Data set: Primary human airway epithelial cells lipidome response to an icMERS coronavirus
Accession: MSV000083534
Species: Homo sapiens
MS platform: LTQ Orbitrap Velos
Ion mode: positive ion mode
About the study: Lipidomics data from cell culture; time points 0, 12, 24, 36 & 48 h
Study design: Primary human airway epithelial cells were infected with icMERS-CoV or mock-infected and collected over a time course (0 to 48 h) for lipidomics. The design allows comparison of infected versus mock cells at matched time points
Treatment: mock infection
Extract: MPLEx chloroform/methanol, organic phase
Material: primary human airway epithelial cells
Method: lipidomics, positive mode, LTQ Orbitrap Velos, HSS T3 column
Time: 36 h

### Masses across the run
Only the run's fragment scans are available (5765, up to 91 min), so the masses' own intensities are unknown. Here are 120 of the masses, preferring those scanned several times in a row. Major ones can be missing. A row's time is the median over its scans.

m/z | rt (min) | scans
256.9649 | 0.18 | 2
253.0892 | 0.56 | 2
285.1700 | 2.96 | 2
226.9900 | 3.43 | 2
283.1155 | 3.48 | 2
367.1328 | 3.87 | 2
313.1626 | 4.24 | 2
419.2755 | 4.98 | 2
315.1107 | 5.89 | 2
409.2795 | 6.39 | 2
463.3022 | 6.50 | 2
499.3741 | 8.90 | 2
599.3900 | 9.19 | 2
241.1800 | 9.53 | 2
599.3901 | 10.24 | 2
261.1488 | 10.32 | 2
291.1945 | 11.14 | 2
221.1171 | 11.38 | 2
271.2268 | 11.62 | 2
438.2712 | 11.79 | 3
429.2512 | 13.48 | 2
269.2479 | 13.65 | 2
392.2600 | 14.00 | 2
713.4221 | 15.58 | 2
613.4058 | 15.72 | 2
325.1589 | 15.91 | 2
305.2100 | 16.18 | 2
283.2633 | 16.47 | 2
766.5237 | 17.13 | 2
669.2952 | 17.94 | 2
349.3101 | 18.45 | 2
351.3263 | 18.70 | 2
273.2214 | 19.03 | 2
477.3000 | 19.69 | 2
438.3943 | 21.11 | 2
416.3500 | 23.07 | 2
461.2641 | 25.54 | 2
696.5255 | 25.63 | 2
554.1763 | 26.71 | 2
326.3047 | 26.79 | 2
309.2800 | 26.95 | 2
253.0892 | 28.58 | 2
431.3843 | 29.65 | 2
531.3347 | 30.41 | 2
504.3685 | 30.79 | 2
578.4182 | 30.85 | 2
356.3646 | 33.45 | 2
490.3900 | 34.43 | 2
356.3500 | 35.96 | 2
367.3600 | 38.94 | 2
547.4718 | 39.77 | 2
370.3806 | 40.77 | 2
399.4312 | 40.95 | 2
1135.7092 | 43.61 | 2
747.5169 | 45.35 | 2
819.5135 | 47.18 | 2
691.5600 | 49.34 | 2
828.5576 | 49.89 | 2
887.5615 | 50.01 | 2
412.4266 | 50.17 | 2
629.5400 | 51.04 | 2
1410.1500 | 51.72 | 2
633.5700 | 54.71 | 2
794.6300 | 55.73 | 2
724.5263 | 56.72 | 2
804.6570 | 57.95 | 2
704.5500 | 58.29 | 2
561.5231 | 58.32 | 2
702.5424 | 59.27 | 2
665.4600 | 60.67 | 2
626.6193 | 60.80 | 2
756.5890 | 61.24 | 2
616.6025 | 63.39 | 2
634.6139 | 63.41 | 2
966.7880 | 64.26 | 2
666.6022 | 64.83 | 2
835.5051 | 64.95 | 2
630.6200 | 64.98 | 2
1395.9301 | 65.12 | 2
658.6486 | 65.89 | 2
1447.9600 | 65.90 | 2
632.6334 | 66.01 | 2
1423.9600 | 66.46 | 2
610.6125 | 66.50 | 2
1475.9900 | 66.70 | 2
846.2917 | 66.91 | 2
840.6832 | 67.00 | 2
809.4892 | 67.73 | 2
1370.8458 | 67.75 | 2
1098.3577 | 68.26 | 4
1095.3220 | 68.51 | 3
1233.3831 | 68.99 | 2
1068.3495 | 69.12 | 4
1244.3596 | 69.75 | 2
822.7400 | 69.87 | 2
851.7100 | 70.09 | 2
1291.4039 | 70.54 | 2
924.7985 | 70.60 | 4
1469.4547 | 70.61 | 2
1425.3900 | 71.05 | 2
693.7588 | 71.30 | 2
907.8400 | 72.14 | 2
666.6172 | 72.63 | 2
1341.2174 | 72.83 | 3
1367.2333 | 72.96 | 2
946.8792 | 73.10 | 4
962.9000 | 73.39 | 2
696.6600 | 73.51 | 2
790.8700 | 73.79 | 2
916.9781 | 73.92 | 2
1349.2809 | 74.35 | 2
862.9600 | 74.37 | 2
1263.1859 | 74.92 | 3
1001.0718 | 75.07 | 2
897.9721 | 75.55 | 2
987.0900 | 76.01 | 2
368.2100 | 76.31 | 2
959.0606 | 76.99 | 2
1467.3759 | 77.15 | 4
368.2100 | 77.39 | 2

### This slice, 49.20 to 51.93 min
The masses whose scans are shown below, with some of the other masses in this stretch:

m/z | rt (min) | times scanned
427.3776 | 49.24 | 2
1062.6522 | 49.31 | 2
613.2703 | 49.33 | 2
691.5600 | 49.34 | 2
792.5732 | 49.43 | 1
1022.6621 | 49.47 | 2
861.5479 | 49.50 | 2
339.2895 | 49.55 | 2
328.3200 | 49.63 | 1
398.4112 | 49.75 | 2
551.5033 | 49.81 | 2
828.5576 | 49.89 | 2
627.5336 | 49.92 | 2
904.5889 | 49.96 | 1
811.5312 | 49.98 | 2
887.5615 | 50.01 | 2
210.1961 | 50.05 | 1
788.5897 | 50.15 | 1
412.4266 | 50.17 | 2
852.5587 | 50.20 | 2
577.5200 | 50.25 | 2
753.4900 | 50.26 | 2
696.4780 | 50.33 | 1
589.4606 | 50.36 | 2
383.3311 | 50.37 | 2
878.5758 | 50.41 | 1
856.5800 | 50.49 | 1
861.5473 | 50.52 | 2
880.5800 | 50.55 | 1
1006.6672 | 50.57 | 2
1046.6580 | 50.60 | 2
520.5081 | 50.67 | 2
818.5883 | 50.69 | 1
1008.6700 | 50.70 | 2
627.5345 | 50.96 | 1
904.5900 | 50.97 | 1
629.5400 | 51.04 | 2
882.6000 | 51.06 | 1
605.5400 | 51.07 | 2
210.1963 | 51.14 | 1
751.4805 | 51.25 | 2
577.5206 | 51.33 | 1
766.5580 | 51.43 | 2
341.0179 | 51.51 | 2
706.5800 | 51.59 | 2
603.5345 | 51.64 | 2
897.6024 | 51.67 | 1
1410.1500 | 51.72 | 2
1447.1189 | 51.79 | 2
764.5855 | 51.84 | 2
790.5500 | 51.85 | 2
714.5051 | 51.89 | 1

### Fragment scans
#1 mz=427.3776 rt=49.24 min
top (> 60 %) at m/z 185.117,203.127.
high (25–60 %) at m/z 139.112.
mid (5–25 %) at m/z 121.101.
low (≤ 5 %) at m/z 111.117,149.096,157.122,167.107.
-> Ion C26H51O4+, likely [M+H]+ of C26H50O4; structure open. Confidence 1.00.
Chance of each structure for C26H50O4 [M+H]+:
bis (2ethylhexyl) sebacate, CCCCC(CC)COC(=O)CCCCCCCCC(=O)OCC(CC)CCCC (0.22)
Dioctyl sebacate, CCCCCCCCOC(=O)CCCCCCCCC(=O)OCCCCCCCC (0.09)
not listed (0.69)

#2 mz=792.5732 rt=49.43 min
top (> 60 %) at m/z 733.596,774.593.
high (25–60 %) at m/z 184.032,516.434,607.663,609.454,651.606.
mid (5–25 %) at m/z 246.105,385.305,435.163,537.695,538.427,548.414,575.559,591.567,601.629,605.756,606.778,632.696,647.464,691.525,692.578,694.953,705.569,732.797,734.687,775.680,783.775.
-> Ion formula probably C42H83NO10P+. Some main peaks are unassigned, so the spectrum may be mixed.

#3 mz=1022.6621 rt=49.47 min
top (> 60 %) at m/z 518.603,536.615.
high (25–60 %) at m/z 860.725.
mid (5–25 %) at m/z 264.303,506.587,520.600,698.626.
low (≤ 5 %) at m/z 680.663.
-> Ion formula probably C52H96NO18+. This scan alone may not settle the call. Some main peaks are unassigned, so the spectrum may be mixed.

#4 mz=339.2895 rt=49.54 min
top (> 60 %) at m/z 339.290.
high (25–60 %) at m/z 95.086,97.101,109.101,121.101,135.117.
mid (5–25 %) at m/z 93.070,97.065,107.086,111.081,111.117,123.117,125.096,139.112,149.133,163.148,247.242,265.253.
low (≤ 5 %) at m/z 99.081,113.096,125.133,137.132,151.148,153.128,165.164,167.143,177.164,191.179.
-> Ion formula C21H39O3+; adduct and structure open. Confidence 1.00.

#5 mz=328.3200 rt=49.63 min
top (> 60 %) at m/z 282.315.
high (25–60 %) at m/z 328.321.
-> Ion formula C20H42NO2+; adduct and structure open. Confidence 0.99. Class: Carboxylic acids and derivatives.

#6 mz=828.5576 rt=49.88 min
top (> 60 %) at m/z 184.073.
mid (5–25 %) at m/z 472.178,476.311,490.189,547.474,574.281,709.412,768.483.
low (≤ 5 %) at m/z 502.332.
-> Lipid: PC 40:9 (C48H78NO8P, [M+H]+).

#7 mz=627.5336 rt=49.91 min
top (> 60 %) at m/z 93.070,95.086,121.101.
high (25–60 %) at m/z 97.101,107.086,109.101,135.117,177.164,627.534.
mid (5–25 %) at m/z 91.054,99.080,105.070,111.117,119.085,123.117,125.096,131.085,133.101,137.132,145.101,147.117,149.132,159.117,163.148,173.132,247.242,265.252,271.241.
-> Ion C41H71O4+, likely [M+H-H2O]+ of C41H72O5; structure open. Confidence 0.99. Class: Glycerolipids.

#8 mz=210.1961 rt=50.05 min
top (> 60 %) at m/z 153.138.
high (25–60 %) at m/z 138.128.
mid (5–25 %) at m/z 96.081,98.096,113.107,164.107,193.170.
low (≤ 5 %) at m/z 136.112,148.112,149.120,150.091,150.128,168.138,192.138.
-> Ion C12H24N3+, likely [M+H]+ of C12H23N3; structure open. Confidence 0.85.

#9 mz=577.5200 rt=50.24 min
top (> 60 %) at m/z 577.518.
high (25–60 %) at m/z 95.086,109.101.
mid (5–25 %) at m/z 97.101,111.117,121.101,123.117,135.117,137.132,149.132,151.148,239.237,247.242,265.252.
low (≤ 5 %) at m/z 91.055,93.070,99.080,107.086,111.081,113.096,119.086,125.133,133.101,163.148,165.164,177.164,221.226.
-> Ion formula C37H69O4+; adduct and structure open. Confidence 1.00.

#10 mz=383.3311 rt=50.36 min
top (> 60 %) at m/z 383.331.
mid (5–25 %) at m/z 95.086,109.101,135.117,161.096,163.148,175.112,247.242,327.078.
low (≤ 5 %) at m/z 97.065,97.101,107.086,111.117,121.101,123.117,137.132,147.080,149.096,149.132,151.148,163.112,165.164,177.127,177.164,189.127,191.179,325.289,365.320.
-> C27H42O, [M+H]+, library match (level 2). SMILES CC(C)CCCC(C)C1CCC2C3=CC=C4CC(=O)CCC4(C)C3CCC21C Ambiguous: Cholest-4,6-Dien-3-One (CC(C)CCCC(C)C1CCC2C3C=CC4=CC(=O)CCC4(C)C3CCC12C) fits too.

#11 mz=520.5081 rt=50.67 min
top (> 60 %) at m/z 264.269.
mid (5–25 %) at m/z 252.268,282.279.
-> Lipid: Cer 18:1;O2/16:0 (C34H67NO3, [M+H-H2O]+).

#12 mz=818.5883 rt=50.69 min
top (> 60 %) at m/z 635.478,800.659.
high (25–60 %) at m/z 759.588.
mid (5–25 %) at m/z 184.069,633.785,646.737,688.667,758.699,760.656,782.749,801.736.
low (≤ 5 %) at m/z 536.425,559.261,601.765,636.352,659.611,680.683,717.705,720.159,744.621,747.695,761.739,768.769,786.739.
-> Ion formula probably C44H85NO10P+. Confidence 0.55. Class: Glycerophospholipids.

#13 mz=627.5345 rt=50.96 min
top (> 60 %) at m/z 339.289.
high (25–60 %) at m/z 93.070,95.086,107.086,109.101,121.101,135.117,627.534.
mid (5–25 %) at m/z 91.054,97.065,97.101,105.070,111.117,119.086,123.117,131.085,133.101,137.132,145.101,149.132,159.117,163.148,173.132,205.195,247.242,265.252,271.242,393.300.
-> Ion C41H71O4+, likely [M+H-H2O]+ of C41H72O5; structure open. Confidence 0.95.

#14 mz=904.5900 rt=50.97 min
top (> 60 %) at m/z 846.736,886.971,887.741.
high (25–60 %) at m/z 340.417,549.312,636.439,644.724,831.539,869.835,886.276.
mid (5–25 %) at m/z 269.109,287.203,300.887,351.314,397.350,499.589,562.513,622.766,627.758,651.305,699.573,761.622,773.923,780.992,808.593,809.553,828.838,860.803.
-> Ion formula probably C47H87NO13P+. Some main peaks are unassigned, so the spectrum may be mixed.

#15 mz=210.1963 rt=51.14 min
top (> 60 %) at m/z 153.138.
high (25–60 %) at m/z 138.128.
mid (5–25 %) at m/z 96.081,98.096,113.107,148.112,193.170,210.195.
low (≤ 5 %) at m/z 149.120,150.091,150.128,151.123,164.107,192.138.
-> Ion C12H24N3+, likely [M+H]+ of C12H23N3; structure open. Confidence 0.85.

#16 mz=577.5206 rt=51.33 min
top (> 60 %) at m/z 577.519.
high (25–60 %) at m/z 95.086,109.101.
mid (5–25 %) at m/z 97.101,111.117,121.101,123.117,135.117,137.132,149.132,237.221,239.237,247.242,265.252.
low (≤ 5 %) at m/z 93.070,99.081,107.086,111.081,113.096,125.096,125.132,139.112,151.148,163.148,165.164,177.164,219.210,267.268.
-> Ion formula C37H69O4+; adduct and structure open. Confidence 1.00.

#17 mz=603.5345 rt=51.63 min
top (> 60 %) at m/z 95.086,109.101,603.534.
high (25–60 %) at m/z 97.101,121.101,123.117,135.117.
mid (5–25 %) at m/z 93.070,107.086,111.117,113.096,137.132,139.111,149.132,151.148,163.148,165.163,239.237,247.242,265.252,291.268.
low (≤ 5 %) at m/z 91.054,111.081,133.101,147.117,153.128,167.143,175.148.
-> Ion C39H71O4+, likely [M+H-H2O]+ of C39H72O5; structure open. Confidence 0.89.

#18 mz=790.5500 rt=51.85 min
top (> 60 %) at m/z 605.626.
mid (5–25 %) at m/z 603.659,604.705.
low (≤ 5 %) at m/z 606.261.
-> Ion formula probably C42H79NO10P+. What was isolated is the M+2 isotope of that ion.

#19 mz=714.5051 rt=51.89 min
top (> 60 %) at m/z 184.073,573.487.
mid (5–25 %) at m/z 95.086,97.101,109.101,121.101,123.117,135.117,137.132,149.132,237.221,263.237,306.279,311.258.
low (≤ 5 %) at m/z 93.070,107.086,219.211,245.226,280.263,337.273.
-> Ion formula C39H73NO8P+; adduct and structure open. Confidence 0.99.

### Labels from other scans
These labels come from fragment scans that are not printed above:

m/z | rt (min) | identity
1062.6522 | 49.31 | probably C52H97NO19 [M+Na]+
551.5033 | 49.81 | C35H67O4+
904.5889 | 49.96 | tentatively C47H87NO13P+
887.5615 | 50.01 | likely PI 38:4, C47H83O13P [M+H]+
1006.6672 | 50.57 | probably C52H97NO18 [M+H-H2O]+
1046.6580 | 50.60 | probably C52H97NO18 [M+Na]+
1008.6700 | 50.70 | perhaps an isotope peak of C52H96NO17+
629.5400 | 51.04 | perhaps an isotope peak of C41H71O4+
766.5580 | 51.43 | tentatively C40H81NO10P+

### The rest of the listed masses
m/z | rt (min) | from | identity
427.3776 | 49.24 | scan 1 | probably C26H50O4 [M+H]+
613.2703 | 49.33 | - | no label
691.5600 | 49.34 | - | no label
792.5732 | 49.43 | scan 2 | tentatively C42H83NO10P+ (the spectrum may be mixed)
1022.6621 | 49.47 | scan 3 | tentatively C52H96NO18+ (the spectrum may be mixed)
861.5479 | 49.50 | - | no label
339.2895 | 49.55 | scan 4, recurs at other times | C21H39O3+ (perhaps background, or a peak's tail)
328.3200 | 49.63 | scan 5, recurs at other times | C20H42NO2+ (perhaps background, or a peak's tail)
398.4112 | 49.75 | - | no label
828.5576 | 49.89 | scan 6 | PC 40:9, C48H78NO8P [M+H]+
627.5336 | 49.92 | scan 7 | probably C41H72O5 [M+H-H2O]+
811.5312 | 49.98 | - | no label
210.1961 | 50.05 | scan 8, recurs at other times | probably C12H23N3 [M+H]+ (perhaps background, or a peak's tail)
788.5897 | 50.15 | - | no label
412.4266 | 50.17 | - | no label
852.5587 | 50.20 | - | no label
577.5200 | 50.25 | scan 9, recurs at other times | C37H69O4+ (perhaps background, or a peak's tail)
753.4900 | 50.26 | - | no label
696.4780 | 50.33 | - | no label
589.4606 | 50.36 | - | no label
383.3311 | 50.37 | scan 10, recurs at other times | putatively CC(C)CCCC(C)C1CCC2C3=CC=C4CC(=O)CCC4(C)C3CCC21C or an isomer, C27H42O [M+H]+ (perhaps background, or a peak's tail)
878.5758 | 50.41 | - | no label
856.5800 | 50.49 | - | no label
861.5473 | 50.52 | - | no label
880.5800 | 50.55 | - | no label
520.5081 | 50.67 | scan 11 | Cer 18:1;O2/16:0, C34H67NO3 [M+H-H2O]+
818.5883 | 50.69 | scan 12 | tentatively C44H85NO10P+
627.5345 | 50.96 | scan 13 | probably C41H72O5 [M+H-H2O]+
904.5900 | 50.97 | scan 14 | tentatively C47H87NO13P+ (the spectrum may be mixed)
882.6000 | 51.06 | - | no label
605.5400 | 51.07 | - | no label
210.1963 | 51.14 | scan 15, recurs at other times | probably C12H23N3 [M+H]+ (perhaps background, or a peak's tail)
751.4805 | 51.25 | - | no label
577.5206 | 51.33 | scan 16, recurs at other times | C37H69O4+ (perhaps background, or a peak's tail)
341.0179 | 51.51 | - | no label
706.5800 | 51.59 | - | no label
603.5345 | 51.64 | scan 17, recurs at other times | probably C39H72O5 [M+H-H2O]+ (perhaps background, or a peak's tail)
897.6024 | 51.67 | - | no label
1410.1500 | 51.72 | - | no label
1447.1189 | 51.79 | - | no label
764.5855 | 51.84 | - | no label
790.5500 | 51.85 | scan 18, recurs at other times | perhaps an isotope peak of C42H79NO10P+ (perhaps background, or a peak's tail)
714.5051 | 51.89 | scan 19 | C39H73NO8P+